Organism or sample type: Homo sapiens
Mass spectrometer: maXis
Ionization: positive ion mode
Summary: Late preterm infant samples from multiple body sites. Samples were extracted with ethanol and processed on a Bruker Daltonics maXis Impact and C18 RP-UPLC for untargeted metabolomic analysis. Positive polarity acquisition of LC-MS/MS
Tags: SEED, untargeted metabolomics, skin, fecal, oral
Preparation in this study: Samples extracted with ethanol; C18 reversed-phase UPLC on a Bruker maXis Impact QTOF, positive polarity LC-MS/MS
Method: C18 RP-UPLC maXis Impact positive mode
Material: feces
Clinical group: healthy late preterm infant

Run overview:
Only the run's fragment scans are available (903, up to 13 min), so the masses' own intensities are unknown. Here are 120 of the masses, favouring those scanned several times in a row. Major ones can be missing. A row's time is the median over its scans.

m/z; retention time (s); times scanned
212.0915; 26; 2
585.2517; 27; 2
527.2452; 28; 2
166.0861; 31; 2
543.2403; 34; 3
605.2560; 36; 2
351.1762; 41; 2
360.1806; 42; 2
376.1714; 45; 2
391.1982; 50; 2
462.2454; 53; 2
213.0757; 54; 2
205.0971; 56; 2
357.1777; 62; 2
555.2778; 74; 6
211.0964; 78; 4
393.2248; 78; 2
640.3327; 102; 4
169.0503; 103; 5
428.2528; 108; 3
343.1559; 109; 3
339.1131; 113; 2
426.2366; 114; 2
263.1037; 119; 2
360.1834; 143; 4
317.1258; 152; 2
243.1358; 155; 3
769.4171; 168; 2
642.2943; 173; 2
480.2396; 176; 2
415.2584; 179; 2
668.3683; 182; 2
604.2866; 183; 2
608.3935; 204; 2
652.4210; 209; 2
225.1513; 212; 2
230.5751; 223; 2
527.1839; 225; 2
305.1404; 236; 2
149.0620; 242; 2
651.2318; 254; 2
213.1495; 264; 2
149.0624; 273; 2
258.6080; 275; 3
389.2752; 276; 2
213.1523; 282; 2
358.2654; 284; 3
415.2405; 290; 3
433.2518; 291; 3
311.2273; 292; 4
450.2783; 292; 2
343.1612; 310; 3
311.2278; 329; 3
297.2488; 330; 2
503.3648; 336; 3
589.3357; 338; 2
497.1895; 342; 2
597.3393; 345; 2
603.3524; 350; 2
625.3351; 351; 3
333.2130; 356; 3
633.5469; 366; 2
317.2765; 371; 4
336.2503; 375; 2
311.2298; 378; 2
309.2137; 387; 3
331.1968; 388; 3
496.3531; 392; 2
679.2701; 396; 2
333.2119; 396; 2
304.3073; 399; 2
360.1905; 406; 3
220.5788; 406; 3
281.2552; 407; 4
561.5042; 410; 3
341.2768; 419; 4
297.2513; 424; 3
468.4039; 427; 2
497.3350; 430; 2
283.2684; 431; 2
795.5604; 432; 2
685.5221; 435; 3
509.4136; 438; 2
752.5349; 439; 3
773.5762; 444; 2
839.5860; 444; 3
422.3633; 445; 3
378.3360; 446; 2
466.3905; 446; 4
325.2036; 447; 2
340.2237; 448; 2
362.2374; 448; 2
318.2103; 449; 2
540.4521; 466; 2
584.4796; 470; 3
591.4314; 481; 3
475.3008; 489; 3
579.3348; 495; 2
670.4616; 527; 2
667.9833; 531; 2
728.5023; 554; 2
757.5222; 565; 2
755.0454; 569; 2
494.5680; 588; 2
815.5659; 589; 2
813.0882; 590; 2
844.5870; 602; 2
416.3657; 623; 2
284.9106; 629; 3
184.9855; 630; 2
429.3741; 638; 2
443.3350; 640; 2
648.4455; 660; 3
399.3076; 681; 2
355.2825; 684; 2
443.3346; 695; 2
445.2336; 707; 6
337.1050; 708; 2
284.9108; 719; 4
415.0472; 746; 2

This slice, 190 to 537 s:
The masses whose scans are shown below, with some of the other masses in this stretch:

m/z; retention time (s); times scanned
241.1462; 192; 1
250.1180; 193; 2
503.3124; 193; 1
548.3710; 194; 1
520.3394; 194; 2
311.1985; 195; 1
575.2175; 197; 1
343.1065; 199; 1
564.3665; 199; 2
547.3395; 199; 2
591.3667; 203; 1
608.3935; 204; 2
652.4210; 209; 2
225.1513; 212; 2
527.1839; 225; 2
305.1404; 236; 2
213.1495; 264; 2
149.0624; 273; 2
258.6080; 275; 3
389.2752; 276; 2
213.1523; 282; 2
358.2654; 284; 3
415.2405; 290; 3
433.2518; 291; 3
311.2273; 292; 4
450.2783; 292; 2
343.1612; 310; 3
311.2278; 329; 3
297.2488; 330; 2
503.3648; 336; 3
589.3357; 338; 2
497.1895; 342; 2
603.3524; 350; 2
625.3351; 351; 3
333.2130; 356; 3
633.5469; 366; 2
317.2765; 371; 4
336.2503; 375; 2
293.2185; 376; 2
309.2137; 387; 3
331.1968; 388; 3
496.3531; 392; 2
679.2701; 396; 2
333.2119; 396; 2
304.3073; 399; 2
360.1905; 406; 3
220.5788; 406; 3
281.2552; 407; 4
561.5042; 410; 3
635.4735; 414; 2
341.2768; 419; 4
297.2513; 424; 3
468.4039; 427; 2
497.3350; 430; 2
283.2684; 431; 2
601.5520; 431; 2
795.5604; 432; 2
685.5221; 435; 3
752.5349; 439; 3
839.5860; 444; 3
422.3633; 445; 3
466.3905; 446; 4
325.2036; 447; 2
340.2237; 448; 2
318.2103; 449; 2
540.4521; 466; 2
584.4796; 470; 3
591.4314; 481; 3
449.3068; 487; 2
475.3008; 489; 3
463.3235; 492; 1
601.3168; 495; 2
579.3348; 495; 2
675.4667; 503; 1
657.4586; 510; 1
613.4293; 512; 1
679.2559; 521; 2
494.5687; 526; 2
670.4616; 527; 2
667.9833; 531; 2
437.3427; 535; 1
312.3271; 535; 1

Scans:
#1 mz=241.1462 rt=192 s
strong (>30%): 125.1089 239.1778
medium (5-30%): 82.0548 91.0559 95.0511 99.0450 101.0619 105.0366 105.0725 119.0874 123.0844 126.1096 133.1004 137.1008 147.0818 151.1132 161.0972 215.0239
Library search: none. Formula: undetermined. Fragments with one fitting formula: 125.1089 C7H13N2+, 95.0511 C6H7O+.

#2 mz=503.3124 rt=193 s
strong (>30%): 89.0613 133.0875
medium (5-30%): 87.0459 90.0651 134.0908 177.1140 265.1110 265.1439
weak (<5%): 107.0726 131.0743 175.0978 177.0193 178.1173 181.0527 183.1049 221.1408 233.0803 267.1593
[M+H]+ of C22H46O12: undecaethylene glycol, OCCOCCOCCOCCOCCOCCOCCOCCOCCOCCOCCO. Likely class: Organooxygen compounds.
Peaks:
  m/z 265.1439 C15H21O4+
  m/z 177.1140 C8H17O4+ from *CCOCCOCCOCCO
  m/z 133.0875 C6H13O3+ from *CCOCCOCCO
  m/z 89.0613 C4H9O2+ from *CCOCCO
  m/z 87.0459 C4H7O2+
Ranked candidates for C22H46O12 [M+H]+:
  94% undecaethylene glycol, OCCOCCOCCOCCOCCOCCOCCOCCOCCOCCOCCO
  6% something else

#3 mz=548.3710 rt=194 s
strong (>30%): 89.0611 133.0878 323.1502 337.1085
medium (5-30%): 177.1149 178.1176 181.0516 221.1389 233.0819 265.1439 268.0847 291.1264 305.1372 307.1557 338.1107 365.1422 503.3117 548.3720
Ion formula probably C24H54NO12+. A better scan would help confirm this.

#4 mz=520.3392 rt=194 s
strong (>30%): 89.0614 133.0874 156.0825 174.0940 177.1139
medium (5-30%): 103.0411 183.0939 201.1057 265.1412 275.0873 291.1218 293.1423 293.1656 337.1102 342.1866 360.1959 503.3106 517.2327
Elutes with scan 2, and the two masses fit one molecule, C22H46O12, as [M+H]+ there and [M+NH4]+ here. That would make the ion C22H50NO12+.
Peaks:
  m/z 503.3106 C22H47O12+ (loss of NH3)
  m/z 265.1412 C15H21O4+
  m/z 177.1139 C8H17O4+
  m/z 156.0825 C11H10N+
  m/z 133.0874 C6H13O3+
  m/z 89.0614 C4H9O2+

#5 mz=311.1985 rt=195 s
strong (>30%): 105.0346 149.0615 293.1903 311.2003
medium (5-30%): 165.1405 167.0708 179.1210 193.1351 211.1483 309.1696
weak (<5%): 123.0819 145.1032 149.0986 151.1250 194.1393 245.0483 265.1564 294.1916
Ion formula probably C16H27N2O4+.
Peaks:
  m/z 311.2003 precursor
  m/z 265.1564 C14H21N2O3+ (loss of C2H6O)
  m/z 193.1351 C11H17N2O+
  m/z 167.0708 C9H11O3+
  m/z 165.1405 C10H17N2+
  m/z 151.1250 C9H15N2+
  m/z 149.0615 C9H9O2+
  m/z 105.0346 C7H5O+

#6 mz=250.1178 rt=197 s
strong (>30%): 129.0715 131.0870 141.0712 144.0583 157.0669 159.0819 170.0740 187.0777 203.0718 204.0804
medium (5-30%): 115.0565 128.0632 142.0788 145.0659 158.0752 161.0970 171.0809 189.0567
Ion formula probably C14H17O4+. What was isolated is the M+1 isotope of that ion.

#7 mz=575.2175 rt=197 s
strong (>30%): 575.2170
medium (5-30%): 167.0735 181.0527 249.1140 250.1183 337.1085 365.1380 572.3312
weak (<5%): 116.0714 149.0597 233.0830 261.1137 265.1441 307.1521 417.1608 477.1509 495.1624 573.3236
[M+Na]+ of C27H36O12; probably Lyoniside, COc1cc(C2c3c(cc(OC)c(O)c3OC)CC(CO)C2COC2OCC(O)C(O)C2O)cc(OC)c1O or a near isomer. A better scan would help confirm this.
Peaks:
  m/z 575.2170 precursor
  m/z 365.1380 C20H22NaO5+
  m/z 261.1137 C15H17O4+
  m/z 249.1140 C14H17O4+
  m/z 233.0830 C13H13O4+
  m/z 149.0597 C9H9O2+
Ranked candidates for C27H36O12 [M+Na]+:
  35% Lyoniside, COc1cc(C2c3c(cc(OC)c(O)c3OC)CC(CO)C2COC2OCC(O)C(O)C2O)cc(OC)c1O
  65% something else

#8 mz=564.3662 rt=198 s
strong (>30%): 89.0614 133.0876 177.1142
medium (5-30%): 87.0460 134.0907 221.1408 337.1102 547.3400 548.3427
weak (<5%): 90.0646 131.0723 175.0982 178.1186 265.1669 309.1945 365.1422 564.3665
Tentatively dodecaethylene glycol, OCCOCCOCCOCCOCCOCCOCCOCCOCCOCCOCCOCCO or a related isomer (C24H50O13, [M+NH4]+). A better scan would help confirm this.
Peaks:
  m/z 564.3665 precursor
  m/z 547.3400 C24H51O13+ (loss of NH3)
  m/z 177.1142 C8H17O4+
  m/z 175.0982 C8H15O4+
  m/z 133.0876 C6H13O3+
  m/z 89.0614 C4H9O2+
  m/z 87.0460 C4H7O2+
Ranked candidates for C24H50O13 [M+NH4]+:
  38% dodecaethylene glycol, OCCOCCOCCOCCOCCOCCOCCOCCOCCOCCOCCOCCO
  62% something else

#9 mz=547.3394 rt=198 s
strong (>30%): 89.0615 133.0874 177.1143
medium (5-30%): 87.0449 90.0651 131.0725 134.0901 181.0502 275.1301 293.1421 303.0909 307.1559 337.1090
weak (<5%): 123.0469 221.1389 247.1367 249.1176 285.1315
Comes out with scan 8, and together they fit one molecule, C24H50O13, as [M+NH4]+ there and [M+H]+ here. Likely dodecaethylene glycol, OCCOCCOCCOCCOCCOCCOCCOCCOCCOCCOCCOCCO (C24H50O13, [M+H]+).
Peaks:
  m/z 303.0909 C9H19O11+
  m/z 293.1421 C16H21O5+
  m/z 285.1315 C14H21O6+
  m/z 275.1301 C16H19O4+
  m/z 221.1389 C10H21O5+ from *CCOCCOCCOCCOCCO
  m/z 181.0502 C9H9O4+
  m/z 177.1143 C8H17O4+ from *CCOCCOCCOCCO
  m/z 133.0874 C6H13O3+ from *CCOCCOCCO
  m/z 89.0615 C4H9O2+ from *CCOCCO
  m/z 87.0449 C4H7O2+
Ranked candidates for C24H50O13 [M+H]+:
  75% dodecaethylene glycol, OCCOCCOCCOCCOCCOCCOCCOCCOCCOCCOCCOCCO
  25% something else

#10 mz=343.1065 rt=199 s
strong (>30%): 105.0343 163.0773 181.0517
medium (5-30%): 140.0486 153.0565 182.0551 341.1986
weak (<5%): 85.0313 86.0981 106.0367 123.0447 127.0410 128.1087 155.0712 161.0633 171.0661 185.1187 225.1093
Tentatively COc1cc(C(=O)OCC2OC(O)C(O)C(O)C2O)cc(OC)c1O or a related isomer (C15H20O10, [M+H-H2O]+).
Peaks:
  m/z 181.0517 C9H9O4+
  m/z 171.0661 C8H11O4+
  m/z 163.0773 C10H11O2+
  m/z 153.0565 C8H9O3+
  m/z 105.0343 C7H5O+
Ranked candidates for C15H20O10 [M+H-H2O]+:
  30% COc1cc(C(=O)OCC2OC(O)C(O)C(O)C2O)cc(OC)c1O
  8% Benzoic acid + 1O, 2MeO, O-Hex, COc1cc(C(=O)OC2OC(CO)C(O)C(O)C2O)cc(OC)c1O
  5% COc1cc(C(=O)OC2C(O)OC(CO)C(O)C2O)cc(OC)c1O
  4% COc1cc(C(=O)OC2C(O)C(O)OC(CO)C2O)cc(OC)c1O (in silico)
  53% something else

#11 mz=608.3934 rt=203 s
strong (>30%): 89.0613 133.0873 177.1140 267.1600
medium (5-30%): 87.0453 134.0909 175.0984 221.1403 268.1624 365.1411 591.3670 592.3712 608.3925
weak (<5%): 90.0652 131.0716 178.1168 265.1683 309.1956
[M+NH4]+ of C26H54O14; best candidate, uncertain: HO-PEG13-OH, OCCOCCOCCOCCOCCOCCOCCOCCOCCOCCOCCOCCOCCO. A better scan would help confirm this.
Peaks:
  m/z 608.3925 precursor
  m/z 267.1600 C15H23O4+
  m/z 221.1403 C10H21O5+
  m/z 177.1140 C8H17O4+
  m/z 175.0984 C8H15O4+
  m/z 133.0873 C6H13O3+
  m/z 131.0716 C6H11O3+
  m/z 89.0613 C4H9O2+
  m/z 87.0453 C4H7O2+
Ranked candidates for C26H54O14 [M+NH4]+:
  61% HO-PEG13-OH, OCCOCCOCCOCCOCCOCCOCCOCCOCCOCCOCCOCCOCCO
  39% something else

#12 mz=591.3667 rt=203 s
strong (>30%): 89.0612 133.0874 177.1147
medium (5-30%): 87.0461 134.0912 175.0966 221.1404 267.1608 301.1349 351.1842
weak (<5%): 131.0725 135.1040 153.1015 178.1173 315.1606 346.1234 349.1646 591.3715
Appears at about the same time as scan 11, and the two masses fit one molecule, C26H54O14, as [M+NH4]+ there and [M+H]+ here. Likely HO-PEG13-OH, OCCOCCOCCOCCOCCOCCOCCOCCOCCOCCOCCOCCOCCO (C26H54O14, [M+H]+). A better scan would help confirm this.
Peaks:
  m/z 267.1608 C15H23O4+
  m/z 221.1404 C10H21O5+ from *CCOCCOCCOCCOCCO
  m/z 175.0966 C8H15O4+
  m/z 133.0874 C6H13O3+ from *CCOCCOCCO
  m/z 89.0612 C4H9O2+ from *CCOCCO
  m/z 87.0461 C4H7O2+
Ranked candidates for C26H54O14 [M+H]+:
  78% HO-PEG13-OH, OCCOCCOCCOCCOCCOCCOCCOCCOCCOCCOCCOCCOCCO
  22% something else

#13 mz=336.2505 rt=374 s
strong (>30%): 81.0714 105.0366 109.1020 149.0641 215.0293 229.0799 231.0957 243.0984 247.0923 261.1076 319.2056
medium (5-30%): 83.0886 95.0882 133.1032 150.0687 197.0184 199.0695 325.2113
Ion formula probably C20H34NO3+. Much of the strong signal is not assigned to this ion.

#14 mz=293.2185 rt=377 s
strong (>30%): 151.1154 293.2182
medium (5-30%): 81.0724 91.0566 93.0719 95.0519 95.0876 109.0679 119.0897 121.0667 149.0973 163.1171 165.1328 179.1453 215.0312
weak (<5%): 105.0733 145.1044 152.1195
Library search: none. Formula: undetermined. Fragments with one fitting formula: 95.0876 C7H11+, 93.0719 C7H9+.

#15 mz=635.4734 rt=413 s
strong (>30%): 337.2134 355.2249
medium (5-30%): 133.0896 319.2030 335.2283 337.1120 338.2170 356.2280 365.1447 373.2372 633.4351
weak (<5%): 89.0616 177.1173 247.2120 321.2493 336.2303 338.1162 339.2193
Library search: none. Candidate ion formulas, none certain: C35H63N4O6+, score 0.18.

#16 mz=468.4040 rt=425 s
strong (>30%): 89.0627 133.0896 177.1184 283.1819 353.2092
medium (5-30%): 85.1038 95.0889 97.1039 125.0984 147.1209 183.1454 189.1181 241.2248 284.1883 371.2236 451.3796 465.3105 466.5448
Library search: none. Formula: undetermined. Losses from the precursor: NH3 to 451.3796.

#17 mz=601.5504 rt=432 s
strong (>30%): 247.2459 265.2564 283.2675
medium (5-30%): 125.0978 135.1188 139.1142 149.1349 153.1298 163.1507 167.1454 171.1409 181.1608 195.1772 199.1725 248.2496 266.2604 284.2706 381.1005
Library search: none. Formula: undetermined. Fragments with one fitting formula: 135.1188 C10H15+.

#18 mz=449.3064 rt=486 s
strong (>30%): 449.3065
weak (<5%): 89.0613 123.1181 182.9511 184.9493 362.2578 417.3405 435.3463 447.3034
Composition C28H42NaO3+; not identified further. Another ion of the same compound would help confirm this.

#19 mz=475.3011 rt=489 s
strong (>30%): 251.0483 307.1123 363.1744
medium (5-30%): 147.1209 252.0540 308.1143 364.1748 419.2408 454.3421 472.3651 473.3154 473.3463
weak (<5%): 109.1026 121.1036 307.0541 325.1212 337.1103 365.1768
Likely formula C28H43O4P ([M+H]+, ion C28H44O4P+).
Peaks:
  m/z 363.1744 C20H28O4P+
  m/z 307.1123 C16H20O4P+
  m/z 109.1026 C8H13+

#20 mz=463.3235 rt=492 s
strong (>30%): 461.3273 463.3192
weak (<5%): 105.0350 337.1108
Ion formula probably C29H44NaO3+. Another ion of the same compound would help confirm this.

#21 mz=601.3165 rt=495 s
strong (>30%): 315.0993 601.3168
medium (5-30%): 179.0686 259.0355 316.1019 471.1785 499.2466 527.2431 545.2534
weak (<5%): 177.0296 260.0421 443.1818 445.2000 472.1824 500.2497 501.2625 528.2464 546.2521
Likely formula C28H51O10P ([M+Na]+, ion C28H51NaO10P+). A better scan would help confirm this.
Peaks:
  m/z 601.3168 precursor
  m/z 545.2534 C24H43NaO10P+ (loss of C4H8)
  m/z 527.2431 C24H41NaO9P+ (loss of C4H10O)
  m/z 471.1785 C20H33NaO9P+
  m/z 443.1818 C19H33NaO8P+

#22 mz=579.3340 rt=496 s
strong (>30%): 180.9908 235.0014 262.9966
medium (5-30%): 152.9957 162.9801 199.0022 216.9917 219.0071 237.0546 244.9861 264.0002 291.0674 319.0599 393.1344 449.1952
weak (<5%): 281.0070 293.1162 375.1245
Elutes with scan 21, and the two masses fit one molecule, C28H51O10P, as [M+Na]+ there and [M+H]+ here. That would make the ion C28H52O10P+.
Peaks:
  m/z 449.1952 C20H34O9P+
  m/z 393.1344 C16H26O9P+
  m/z 244.9861 C8H6O7P+
  m/z 216.9917 C7H6O6P+
  m/z 180.9908 C4H6O6P+
  m/z 162.9801 C4H4O5P+
  m/z 152.9957 C3H6O5P+
Ranked candidates for C28H51O10P [M+H]+:
  13% CCCCOC(=O)CC(C(=O)OCCCC)P(=O)(OCCCC)C(CC(=O)OCCCC)C(=O)OCCCC (in silico)
  87% something else

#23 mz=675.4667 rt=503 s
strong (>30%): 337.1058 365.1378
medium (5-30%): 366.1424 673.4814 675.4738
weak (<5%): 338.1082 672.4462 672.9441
Ion formula probably C34H68NaO11+. Another ion of the same compound would help confirm this.

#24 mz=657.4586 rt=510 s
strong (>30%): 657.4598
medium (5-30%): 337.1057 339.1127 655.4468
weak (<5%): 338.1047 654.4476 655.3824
Ion formula probably C34H66NaO10+. A better scan would help confirm this.

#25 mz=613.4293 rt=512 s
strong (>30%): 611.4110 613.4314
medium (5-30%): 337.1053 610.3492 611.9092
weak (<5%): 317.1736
Composition C32H62NaO9+; not identified further. Another ion of the same compound would help confirm this.

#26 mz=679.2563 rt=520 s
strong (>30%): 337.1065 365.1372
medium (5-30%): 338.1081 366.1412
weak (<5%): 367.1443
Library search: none. Candidate ion formulas, none certain: C31H44NaO15+, score 0.10; C28H43N2O17+, score 0.09.

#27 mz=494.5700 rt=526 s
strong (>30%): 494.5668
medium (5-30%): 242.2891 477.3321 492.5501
Composition C34H72N+; not identified further. A better scan would help confirm this.

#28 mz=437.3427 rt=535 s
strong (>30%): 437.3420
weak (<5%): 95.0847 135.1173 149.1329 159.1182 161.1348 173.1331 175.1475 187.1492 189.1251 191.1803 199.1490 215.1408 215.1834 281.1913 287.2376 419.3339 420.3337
Ion formula probably C30H45O2+.
Peaks:
  m/z 437.3420 precursor
  m/z 419.3339 C30H43O+ (loss of H2O)
  m/z 287.2376 C20H31O+
  m/z 281.1913 C20H25O+
  m/z 199.1490 C15H19+
  m/z 191.1803 C14H23+
  m/z 187.1492 C14H19+
  m/z 175.1475 C13H19+
  m/z 173.1331 C13H17+
  m/z 159.1182 C12H15+
  m/z 149.1329 C11H17+
  m/z 135.1173 C10H15+
  m/z 95.0847 C7H11+

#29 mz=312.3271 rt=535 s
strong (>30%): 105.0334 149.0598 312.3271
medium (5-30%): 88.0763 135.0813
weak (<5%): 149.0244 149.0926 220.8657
Composition C20H42NO+; not identified further. A better scan would help confirm this.

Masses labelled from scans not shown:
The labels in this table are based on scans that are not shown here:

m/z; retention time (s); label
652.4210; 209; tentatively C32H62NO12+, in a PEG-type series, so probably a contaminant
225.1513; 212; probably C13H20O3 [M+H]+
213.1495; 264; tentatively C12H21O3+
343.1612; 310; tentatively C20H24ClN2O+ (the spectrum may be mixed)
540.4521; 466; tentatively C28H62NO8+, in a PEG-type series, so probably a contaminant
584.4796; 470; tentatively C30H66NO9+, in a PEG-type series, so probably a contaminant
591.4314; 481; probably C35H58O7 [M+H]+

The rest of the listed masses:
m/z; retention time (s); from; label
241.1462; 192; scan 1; no label
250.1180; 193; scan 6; perhaps an isotope peak of C14H17O4+
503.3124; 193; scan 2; undecaethylene glycol, C22H46O12 [M+H]+, usually a lab contaminant
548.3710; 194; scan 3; tentatively C24H54NO12+
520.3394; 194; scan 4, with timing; probably [M+NH4]+ of the molecule that gives 503.3124 (undecaethylene glycol), usually a lab contaminant
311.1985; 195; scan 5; tentatively C16H27N2O4+
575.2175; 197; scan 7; likely Lyoniside or an isomer, C27H36O12 [M+Na]+
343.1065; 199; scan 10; tentatively COc1cc(C(=O)OCC2OC(O)C(O)C(O)C2O)cc(OC)c1O or an isomer, C15H20O10 [M+H-H2O]+
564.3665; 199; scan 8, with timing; probably [M+NH4]+ of the molecule that gives 547.3395 (likely dodecaethylene glycol), usually a lab contaminant
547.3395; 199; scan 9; likely dodecaethylene glycol, C24H50O13 [M+H]+, usually a lab contaminant
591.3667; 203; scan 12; likely HO-PEG13-OH, C26H54O14 [M+H]+, usually a lab contaminant
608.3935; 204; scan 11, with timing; probably [M+NH4]+ of the molecule that gives 591.3667 (likely HO-PEG13-OH), usually a lab contaminant
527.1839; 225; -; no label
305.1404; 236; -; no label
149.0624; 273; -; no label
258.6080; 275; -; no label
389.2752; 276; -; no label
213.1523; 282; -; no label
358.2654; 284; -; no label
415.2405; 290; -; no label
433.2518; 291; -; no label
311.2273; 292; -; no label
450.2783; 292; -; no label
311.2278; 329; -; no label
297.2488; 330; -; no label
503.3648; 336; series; probably an ethoxylated polymer, one of a series 44.026 Da apart in neutral mass
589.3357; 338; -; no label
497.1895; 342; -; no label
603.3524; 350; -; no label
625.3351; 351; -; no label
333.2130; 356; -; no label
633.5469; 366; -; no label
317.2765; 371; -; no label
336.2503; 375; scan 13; tentatively C20H34NO3+ (the spectrum may be mixed)
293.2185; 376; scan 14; no label
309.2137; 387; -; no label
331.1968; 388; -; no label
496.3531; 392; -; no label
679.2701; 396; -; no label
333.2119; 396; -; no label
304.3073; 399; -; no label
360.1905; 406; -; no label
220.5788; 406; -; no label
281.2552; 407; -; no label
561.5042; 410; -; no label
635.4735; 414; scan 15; no label
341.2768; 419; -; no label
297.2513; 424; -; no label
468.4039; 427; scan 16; no label
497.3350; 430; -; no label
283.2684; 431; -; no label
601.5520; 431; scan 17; no label
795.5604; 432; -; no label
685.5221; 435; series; probably an ethoxylated polymer, one of a series 44.026 Da apart in neutral mass
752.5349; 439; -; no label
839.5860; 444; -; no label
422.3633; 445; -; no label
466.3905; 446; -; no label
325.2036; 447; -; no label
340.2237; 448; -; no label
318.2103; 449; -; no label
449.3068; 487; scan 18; probably C28H42NaO3+
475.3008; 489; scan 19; probably C28H43O4P [M+H]+
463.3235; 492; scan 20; tentatively C29H44NaO3+
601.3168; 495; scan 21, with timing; probably [M+Na]+ of the molecule that gives 579.3348 (C28H51O10P)
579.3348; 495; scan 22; probably C28H51O10P [M+H]+
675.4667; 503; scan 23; tentatively C34H68NaO11+
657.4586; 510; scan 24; tentatively C34H66NaO10+
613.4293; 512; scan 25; probably C32H62NaO9+
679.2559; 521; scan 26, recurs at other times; no label (perhaps background, or a peak's tail)
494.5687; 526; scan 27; probably C34H72N+
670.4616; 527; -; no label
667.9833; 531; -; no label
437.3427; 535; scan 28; tentatively C30H45O2+
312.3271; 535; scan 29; probably C20H42NO+

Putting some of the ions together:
- At 193 s, 2 masses probably come from one molecule, undecaethylene glycol (C22H46O12), usually a lab contaminant: 503.3124 [M+H]+ and 520.3394 [M+NH4]+.
- At 199 s, 2 masses probably come from one molecule, likely dodecaethylene glycol (C24H50O13), usually a lab contaminant: 547.3395 [M+H]+ and 564.3665 [M+NH4]+.
- At 203 s, 2 masses probably come from one molecule, likely HO-PEG13-OH (C26H54O14), usually a lab contaminant: 591.3667 [M+H]+ and 608.3935 [M+NH4]+.
- At 495 s, 2 masses probably come from one molecule, C28H51O10P: 579.3348 [M+H]+ and 601.3168 [M+Na]+.